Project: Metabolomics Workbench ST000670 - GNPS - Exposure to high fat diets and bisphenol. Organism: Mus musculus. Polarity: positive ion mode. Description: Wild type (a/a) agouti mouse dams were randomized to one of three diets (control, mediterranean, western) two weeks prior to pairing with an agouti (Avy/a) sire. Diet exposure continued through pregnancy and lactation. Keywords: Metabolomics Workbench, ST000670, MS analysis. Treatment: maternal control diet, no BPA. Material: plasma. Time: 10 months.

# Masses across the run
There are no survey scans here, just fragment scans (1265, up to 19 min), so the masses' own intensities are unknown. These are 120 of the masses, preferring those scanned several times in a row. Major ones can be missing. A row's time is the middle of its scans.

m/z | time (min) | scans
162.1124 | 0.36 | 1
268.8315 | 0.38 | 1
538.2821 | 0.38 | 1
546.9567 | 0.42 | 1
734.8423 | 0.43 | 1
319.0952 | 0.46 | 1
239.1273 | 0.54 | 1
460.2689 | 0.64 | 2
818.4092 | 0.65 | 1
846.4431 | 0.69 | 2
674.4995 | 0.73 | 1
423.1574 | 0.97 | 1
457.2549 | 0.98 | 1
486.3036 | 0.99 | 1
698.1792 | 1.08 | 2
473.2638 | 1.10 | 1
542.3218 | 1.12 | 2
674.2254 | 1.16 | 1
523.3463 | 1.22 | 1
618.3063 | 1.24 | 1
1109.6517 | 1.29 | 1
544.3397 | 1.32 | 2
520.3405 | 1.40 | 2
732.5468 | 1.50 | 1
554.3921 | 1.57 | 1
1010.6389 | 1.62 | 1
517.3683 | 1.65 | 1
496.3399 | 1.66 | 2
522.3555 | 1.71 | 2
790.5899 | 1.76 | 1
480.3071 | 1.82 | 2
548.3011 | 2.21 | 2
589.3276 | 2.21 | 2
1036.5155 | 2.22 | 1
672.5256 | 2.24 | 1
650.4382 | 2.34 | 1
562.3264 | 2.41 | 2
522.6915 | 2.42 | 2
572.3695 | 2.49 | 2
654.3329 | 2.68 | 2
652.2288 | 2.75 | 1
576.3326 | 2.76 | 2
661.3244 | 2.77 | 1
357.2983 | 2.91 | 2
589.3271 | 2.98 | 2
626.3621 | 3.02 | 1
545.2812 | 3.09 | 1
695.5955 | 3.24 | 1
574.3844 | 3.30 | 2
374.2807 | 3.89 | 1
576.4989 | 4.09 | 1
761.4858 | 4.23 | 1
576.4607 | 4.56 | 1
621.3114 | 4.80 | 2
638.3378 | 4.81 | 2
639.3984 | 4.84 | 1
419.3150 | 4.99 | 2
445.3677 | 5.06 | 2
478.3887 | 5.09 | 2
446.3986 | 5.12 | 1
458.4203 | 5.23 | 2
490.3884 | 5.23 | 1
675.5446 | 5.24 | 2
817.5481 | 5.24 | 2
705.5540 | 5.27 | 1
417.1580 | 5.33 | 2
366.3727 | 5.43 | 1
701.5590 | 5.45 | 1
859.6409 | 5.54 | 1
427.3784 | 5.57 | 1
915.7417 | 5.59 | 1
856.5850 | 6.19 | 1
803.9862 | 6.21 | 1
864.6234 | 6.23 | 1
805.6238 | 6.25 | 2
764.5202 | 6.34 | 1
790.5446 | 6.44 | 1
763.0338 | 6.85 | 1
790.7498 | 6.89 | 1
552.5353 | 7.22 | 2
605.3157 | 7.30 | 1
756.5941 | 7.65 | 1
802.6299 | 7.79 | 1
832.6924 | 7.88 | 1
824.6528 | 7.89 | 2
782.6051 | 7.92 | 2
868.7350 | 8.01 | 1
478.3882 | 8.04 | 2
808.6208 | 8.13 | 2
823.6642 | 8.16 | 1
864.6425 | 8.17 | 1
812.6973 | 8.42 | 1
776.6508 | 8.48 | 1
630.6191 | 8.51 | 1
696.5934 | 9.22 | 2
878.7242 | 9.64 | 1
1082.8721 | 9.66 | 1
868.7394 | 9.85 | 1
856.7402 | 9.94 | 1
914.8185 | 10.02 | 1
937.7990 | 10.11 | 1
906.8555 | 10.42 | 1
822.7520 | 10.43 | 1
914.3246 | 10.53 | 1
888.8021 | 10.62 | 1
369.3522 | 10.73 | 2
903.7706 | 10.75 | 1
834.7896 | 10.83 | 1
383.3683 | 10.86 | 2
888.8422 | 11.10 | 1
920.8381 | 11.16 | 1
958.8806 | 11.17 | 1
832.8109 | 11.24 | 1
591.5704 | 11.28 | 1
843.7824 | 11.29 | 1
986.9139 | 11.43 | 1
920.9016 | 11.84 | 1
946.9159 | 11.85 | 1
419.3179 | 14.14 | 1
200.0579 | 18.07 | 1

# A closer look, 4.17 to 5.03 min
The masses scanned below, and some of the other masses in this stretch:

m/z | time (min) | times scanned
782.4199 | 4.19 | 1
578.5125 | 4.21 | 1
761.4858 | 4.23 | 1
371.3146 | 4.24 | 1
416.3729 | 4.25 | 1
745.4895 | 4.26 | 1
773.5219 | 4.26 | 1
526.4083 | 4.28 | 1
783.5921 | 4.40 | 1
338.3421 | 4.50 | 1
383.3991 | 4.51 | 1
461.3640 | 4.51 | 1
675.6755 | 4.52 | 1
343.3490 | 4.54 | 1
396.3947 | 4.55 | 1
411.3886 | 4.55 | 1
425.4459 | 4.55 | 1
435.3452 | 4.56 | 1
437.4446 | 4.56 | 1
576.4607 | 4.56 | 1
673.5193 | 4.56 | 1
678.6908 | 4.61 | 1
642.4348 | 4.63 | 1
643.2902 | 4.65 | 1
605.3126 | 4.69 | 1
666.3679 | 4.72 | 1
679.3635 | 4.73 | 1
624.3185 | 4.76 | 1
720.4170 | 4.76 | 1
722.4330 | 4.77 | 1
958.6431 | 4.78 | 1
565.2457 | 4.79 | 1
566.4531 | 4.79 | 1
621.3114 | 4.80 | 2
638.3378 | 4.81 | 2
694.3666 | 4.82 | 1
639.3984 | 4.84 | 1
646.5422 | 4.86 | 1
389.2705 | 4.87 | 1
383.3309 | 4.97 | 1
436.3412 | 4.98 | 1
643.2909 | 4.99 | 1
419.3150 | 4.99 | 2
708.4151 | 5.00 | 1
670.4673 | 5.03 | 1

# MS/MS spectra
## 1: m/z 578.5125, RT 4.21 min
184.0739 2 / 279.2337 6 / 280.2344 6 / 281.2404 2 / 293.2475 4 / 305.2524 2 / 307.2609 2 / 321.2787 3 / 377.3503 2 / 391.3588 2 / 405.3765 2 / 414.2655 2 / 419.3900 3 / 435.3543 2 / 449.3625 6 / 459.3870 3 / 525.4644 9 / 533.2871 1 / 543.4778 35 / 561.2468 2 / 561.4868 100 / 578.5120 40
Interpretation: Ion C36H68NO4+, likely [M+NH4]+ of C36H64O4; structure open. Estimated probability 0.85. Likely class: Fatty Acyls.
Peaks: 279.2337: C18H31O2+ | 449.3625: C28H49O4+ | 525.4644: C36H61O2+ (loss of 2 H2O + NH3) | 543.4778: C36H63O3+ (loss of H2O + NH3) | 561.4868: C36H65O4+ (loss of NH3) | 578.5120: C36H68NO4+ (precursor)

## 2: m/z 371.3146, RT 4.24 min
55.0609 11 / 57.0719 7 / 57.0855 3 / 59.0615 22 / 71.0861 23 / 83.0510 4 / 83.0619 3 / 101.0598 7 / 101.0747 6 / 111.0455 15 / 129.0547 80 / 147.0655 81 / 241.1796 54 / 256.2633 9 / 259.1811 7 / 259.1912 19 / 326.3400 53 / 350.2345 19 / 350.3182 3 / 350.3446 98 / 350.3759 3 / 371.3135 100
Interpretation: Ion C22H43O4+, likely [M+H]+ of C22H42O4; structure open. Estimated probability 0.92. Likely class: Fatty Acyls.
Peaks: 71.0861: C5H11+ | 101.0598: C5H9O2+ | 129.0547: C6H9O3+ | 147.0655: C6H11O4+ | 241.1796: C14H25O3+ | 259.1912: C14H27O4+ | 371.3135: C22H43O4+ (precursor)

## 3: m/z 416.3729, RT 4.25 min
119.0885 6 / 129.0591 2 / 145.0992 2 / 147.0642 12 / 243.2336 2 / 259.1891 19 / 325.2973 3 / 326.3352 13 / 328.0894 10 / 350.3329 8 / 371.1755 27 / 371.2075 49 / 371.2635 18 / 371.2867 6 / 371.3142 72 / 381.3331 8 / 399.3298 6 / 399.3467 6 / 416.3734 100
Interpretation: Tentative composition C24H50NO4+. A better scan would help confirm this.

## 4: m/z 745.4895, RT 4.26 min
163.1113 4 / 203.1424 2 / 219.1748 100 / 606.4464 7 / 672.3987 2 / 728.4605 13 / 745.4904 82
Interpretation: Tentatively CC(C)(C)c1cc(Cn2c(=O)n(Cc3cc(C(C)(C)C)c(O)c(C(C)(C)C)c3)c(=O)n(Cc3cc(C(C)(C)C)c(O)c(C(C)(C)C)c3)c2=O)ccc1O (C44H61N3O6, [M+NH4]+). Estimated probability 0.67. Likely class: Benzene and substituted derivatives.
Structure candidates for C44H61N3O6 [M+NH4]+, most likely first: CC(C)(C)c1cc(Cn2c(=O)n(Cc3cc(C(C)(C)C)c(O)c(C(C)(C)C)c3)c(=O)n(Cc3cc(C(C)(C)C)c(O)c(C(C)(C)C)c3)c2=O)ccc1O: 67% | not listed: 33%
Peaks: 163.1113: C11H15O+ | 219.1748: C15H23O+ | 728.4605: C44H62N3O6+ (loss of NH3) | 745.4904: C44H65N4O6+ (precursor)

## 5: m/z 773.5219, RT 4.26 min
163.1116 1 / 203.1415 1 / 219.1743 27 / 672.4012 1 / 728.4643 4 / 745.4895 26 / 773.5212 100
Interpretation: Losses from the precursor: C2H4 to 745.4895, C2H7N to 728.4643.

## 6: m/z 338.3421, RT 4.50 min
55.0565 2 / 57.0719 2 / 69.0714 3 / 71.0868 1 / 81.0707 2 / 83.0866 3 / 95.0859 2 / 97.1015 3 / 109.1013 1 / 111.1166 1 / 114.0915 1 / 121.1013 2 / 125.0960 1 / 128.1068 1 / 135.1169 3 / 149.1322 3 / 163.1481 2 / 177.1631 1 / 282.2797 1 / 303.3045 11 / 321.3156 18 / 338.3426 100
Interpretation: FA 22:1 amide, C22H43NO, [M+H]+ (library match). Compound class: fatty acid amide.
Peaks: 81.0707: C6H9+ | 83.0866: C6H11+ | 95.0859: C7H11+ | 97.1015: C7H13+ | 109.1013: C8H13+ | 111.1166: C8H15+ | 114.0915: C6H12NO+ | 121.1013: C9H13+ | 125.0960: C8H13O+ | 128.1068: C7H14NO+ | 135.1169: C10H15+ | 149.1322: C11H17+ | 163.1481: C12H19+ | 177.1631: C13H21+ | 303.3045: C22H39+ (loss of H2O + NH3) | 321.3156: C22H41O+ (loss of NH3) | 338.3426: C22H44NO+ (precursor)

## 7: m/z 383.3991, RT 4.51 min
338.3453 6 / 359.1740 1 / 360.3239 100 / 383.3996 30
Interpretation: Tentative composition C24H51N2O+. A better scan would help confirm this. Some main peaks are unassigned, so the spectrum may be mixed.

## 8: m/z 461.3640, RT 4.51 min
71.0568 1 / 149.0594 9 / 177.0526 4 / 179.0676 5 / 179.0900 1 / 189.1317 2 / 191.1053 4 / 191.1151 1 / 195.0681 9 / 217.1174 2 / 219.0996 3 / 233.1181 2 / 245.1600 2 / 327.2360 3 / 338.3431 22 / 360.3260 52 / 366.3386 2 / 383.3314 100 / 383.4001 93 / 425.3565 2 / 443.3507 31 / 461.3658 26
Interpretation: Ion formula C29H49O4+; adduct and structure open. A better scan would help confirm this. Estimated probability 0.93.
Structure candidates for C29H48O4 [M+H]+, most likely first: Cc1c(C)c2c(c(C(=O)O)c1O)CCC(C)(CCCC(C)CCCC(C)CCCC(C)C)O2: 22% | Cc1c(O)c(C)c(C(=O)O)c2c1CCC(C)(CCCC(C)CCCC(C)CCCC(C)C)O2: 19% | Cc1c(O)c(C(=O)O)c(C)c2c1CCC(C)(CCCC(C)CCCC(C)CCCC(C)C)O2 (in silico): 4% | CCCCCCCCCCCCCCCCC1(C)CCc2c(c(C)c(C)c(O)c2C(=O)O)O1: 3% | not listed: 52%
Peaks: 149.0594: C9H9O2+ | 383.3314: C27H43O+ (loss of C2H6O3) | 443.3507: C29H47O3+ (loss of H2O) | 461.3658: C29H49O4+ (precursor)

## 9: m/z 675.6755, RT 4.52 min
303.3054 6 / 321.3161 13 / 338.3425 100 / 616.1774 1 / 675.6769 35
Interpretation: Comes out with scan 6, and together they fit one molecule, C22H43NO, as [M+H]+ there and [2M+H]+ here. So this ion is probably C44H87N2O2+.
Peaks: 303.3054: C22H39+ | 321.3161: C22H41O+ | 338.3425: C22H44NO+ | 675.6769: C44H87N2O2+ (precursor)

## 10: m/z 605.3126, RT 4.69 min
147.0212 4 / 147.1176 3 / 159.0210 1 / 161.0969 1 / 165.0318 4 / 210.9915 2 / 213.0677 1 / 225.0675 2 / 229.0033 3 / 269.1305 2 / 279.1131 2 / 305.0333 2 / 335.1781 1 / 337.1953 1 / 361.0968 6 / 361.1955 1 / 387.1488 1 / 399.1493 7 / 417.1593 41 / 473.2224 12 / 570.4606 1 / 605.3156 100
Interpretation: Ion C33H51O6P2+, likely [M+H]+ of C33H50O6P2; structure open. Estimated probability 0.73.
Peaks: 147.0212: C5H8O3P+ | 147.1176: C11H15+ | 210.9915: C5H9O5P2+ | 225.0675: C11H14O3P+ | 229.0033: C5H11O6P2+ | 269.1305: C14H22O3P+ | 305.0333: C11H15O6P2+ | 361.0968: C15H23O6P2+ | 399.1493: C19H29O5P2+ | 417.1593: C19H31O6P2+ | 605.3156: C33H51O6P2+ (precursor)

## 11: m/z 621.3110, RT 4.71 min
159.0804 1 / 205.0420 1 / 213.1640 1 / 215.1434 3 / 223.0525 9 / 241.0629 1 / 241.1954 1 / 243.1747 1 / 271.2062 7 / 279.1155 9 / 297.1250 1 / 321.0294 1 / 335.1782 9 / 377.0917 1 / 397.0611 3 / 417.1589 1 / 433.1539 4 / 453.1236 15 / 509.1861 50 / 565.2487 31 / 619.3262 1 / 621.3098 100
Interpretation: Ion C33H51O7P2+, likely [M+H]+ of C33H50O7P2; structure open. Estimated probability 0.94. Likely class: Benzene and substituted derivatives.
Peaks: 215.1434: C15H19O+ | 223.0525: C11H12O3P+ | 271.2062: C19H27O+ | 397.0611: C17H19O7P2+ | 433.1539: C19H31O7P2+ | 453.1236: C21H27O7P2+ | 509.1861: C25H35O7P2+ | 565.2487: C29H43O7P2+ (loss of C4H8) | 621.3098: C33H51O7P2+ (precursor)

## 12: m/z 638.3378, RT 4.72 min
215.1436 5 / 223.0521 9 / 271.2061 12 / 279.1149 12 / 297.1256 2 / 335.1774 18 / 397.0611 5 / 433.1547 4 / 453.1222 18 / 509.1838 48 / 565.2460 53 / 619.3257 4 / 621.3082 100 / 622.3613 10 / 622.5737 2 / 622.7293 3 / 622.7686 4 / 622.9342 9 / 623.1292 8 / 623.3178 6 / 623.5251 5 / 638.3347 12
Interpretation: Appears at about the same time as scan 11, and together they fit one molecule, C33H50O7P2, as [M+H]+ there and [M+NH4]+ here. That would make the ion C33H54NO7P2+.
Structure candidates for C33H50O7P2 [M+NH4]+, most likely first: CC(C)(C)c1ccc(OP2OCC3(CO2)COP(=O)(Oc2ccc(C(C)(C)C)cc2C(C)(C)C)OC3)c(C(C)(C)C)c1: 39% | not listed: 61%
Peaks: 215.1436: C15H19O+ | 223.0521: C11H12O3P+ | 271.2061: C19H27O+ | 279.1149: C15H20O3P+ | 335.1774: C19H28O3P+ | 397.0611: C17H19O7P2+ | 453.1222: C21H27O7P2+ | 509.1838: C25H35O7P2+ | 565.2460: C29H43O7P2+ (loss of C4H11N) | 621.3082: C33H51O7P2+ (loss of NH3) | 638.3347: C33H54NO7P2+ (precursor)

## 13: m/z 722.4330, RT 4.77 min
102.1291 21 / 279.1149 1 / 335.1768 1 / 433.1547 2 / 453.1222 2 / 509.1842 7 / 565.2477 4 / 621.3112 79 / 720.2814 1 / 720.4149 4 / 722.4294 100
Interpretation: Candidate ion formulas, none certain: C35H64NO14+, score 0.36.

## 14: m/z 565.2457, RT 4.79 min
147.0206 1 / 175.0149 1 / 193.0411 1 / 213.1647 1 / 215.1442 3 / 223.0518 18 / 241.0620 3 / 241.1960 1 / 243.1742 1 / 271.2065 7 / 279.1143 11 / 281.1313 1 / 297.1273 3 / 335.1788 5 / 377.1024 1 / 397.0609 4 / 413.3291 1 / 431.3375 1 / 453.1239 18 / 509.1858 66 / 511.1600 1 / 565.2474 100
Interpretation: Tentative composition C29H43O7P2+. Estimated probability 0.58.
Peaks: 215.1442: C15H19O+ | 223.0518: C11H12O3P+ | 241.0620: C11H14O4P+ | 271.2065: C19H27O+ | 397.0609: C17H19O7P2+ | 453.1239: C21H27O7P2+ | 509.1858: C25H35O7P2+ (loss of C4H8) | 565.2474: C29H43O7P2+ (precursor)

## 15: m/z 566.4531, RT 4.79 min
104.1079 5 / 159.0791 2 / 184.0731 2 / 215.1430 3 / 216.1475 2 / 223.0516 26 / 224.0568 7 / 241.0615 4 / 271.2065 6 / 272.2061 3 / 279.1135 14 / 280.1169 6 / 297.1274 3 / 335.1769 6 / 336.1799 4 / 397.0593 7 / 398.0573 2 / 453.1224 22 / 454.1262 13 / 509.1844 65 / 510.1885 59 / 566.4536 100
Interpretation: Tentative composition C30H65NO6P+.

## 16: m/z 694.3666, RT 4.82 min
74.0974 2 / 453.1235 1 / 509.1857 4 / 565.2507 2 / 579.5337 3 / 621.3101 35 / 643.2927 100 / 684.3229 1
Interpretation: Candidate ion formulas, none certain: C32H56NO15+, score 0.11.

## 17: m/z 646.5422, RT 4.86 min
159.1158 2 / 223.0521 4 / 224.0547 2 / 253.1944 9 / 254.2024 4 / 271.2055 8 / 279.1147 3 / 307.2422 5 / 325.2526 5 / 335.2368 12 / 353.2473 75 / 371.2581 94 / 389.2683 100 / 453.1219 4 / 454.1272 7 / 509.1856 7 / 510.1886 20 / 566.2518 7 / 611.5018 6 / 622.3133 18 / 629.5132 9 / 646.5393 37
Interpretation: Tentative composition C40H72NO5+. Estimated probability 0.65.
Peaks: 253.1944: C19H25+ | 271.2055: C19H27O+ | 307.2422: C23H31+ | 325.2526: C23H33O+ | 335.2368: C24H31O+ | 353.2473: C24H33O2+ | 389.2683: C24H37O4+ | 611.5018: C40H67O4+ (loss of H2O + NH3) | 629.5132: C40H69O5+ (loss of NH3) | 646.5393: C40H72NO5+ (precursor)

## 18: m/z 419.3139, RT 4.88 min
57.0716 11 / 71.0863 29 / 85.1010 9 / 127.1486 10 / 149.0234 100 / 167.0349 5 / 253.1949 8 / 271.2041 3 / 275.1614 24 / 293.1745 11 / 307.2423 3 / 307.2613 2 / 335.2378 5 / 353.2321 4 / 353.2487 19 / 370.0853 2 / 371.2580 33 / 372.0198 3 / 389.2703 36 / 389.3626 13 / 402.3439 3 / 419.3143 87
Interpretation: Tentative composition C26H43O4+. Estimated probability 0.84. Likely class: Benzene and substituted derivatives.
Structure candidates for C26H42O4 [M+H]+, most likely first: Diisononyl phthalate, CC(C)CCCCCCOC(=O)c1ccccc1C(=O)OCCCCCCC(C)C: 7% | Octyl decyl phthalate, CCCCCCCCCCOC(=O)c1ccccc1C(=O)OCCCCCCCC: 4% | not listed: 89%
Peaks: 71.0863: C5H11+ | 85.1010: C6H13+ | 127.1486: C9H19+ | 149.0234: C8H5O3+ | 167.0349: C8H7O4+ | 293.1745: C17H25O4+ | 335.2378: C24H31O+ | 353.2487: C24H33O2+ | 371.2580: C24H35O3+ | 389.2703: C24H37O4+ (loss of C2H6) | 419.3143: C26H43O4+ (precursor)

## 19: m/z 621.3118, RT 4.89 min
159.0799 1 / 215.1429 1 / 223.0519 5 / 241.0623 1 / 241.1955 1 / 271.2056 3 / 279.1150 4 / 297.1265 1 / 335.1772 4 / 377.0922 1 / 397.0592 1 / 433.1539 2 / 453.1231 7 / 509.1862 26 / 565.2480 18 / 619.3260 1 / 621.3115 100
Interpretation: Ion C33H51O7P2+, likely [M+H]+ of C33H50O7P2; structure open. Estimated probability 0.93. Likely class: Benzene and substituted derivatives.
Peaks: 215.1429: C15H19O+ | 223.0519: C11H12O3P+ | 271.2056: C19H27O+ | 279.1150: C15H20O3P+ | 397.0592: C17H19O7P2+ | 433.1539: C19H31O7P2+ | 453.1231: C21H27O7P2+ | 509.1862: C25H35O7P2+ | 565.2480: C29H43O7P2+ (loss of C4H8) | 621.3115: C33H51O7P2+ (precursor)

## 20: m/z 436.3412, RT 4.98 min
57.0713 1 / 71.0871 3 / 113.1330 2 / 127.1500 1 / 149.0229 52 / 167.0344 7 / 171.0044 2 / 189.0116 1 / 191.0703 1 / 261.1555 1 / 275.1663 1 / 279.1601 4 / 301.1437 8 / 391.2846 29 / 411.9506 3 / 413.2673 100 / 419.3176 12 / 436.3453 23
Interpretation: Ion formula C26H46NO4+; adduct and structure open. A better scan would help confirm this.

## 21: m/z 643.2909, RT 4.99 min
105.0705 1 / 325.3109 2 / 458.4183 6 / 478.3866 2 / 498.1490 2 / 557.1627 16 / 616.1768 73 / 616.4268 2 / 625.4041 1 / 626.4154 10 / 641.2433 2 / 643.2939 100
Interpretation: Tentative composition C33H50NaO7P2+. A better scan would help confirm this. Some main peaks are unassigned, so the spectrum may be mixed.

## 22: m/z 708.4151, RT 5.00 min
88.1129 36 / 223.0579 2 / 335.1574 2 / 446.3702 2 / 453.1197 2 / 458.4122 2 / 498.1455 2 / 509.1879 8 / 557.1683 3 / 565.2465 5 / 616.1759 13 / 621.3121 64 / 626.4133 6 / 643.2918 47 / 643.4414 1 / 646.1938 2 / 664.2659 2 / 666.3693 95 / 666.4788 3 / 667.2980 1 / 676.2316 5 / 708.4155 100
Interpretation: Losses from the precursor: C3H6 to 666.3693. Low-mass fragments fit 88.1129 C5H14N+.

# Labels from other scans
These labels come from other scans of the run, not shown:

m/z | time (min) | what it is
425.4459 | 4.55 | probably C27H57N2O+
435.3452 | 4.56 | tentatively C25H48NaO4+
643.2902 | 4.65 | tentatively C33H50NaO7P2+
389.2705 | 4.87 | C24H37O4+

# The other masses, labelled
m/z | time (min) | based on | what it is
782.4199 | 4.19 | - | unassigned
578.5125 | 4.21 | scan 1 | probably C36H64O4 [M+NH4]+
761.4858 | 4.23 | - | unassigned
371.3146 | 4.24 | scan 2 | probably C22H42O4 [M+H]+
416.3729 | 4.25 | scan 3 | tentatively C24H50NO4+
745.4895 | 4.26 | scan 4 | tentatively CC(C)(C)c1cc(Cn2c(=O)n(Cc3cc(C(C)(C)C)c(O)c(C(C)(C)C)c3)c(=O)n(Cc3cc(C(C)(C)C)c(O)c(C(C)(C)C)c3)c2=O)ccc1O, C44H61N3O6 [M+NH4]+, usually a lab contaminant
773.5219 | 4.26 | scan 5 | unassigned
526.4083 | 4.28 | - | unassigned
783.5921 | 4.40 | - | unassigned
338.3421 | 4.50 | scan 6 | putatively FA 22:1 amide, C22H43NO [M+H]+, usually a lab contaminant
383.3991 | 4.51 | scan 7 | tentatively C24H51N2O+ (the spectrum may be mixed)
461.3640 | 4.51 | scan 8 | probably C29H49O4+
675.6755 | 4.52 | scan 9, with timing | probably [2M+H]+ of the molecule that gives 338.3421 (putatively FA 22:1 amide), usually a lab contaminant
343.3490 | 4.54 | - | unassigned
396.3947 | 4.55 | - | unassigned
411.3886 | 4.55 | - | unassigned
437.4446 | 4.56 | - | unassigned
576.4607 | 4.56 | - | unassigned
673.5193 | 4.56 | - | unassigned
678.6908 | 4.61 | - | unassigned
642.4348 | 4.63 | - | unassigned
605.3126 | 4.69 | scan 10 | probably C33H50O6P2 [M+H]+
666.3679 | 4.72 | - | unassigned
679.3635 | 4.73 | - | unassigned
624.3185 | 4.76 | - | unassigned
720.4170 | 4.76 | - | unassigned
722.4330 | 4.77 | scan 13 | unassigned
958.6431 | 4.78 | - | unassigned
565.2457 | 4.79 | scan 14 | tentatively C29H43O7P2+
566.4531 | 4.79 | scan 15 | tentatively C30H65NO6P+
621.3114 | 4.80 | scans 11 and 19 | probably C33H50O7P2 [M+H]+
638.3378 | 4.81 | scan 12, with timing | probably [M+NH4]+ of the molecule that gives 621.3114 (C33H50O7P2)
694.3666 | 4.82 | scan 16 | unassigned
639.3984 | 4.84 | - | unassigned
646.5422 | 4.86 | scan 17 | tentatively C40H72NO5+
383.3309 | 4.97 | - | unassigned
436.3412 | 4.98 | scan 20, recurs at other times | probably C26H46NO4+ (perhaps background, or a peak's tail)
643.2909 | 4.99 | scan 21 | tentatively C33H50NaO7P2+ (the spectrum may be mixed)
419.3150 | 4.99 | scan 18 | tentatively C26H43O4+
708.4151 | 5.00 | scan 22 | unassigned
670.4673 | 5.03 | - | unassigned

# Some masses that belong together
- At 4.50 min, 2 masses probably come from one molecule, putatively FA 22:1 amide (C22H43NO), usually a lab contaminant: 338.3421 [M+H]+ and 675.6755 [2M+H]+.
- At 4.80 min, 2 masses probably come from one molecule, C33H50O7P2: 621.3114 [M+H]+ and 638.3378 [M+NH4]+.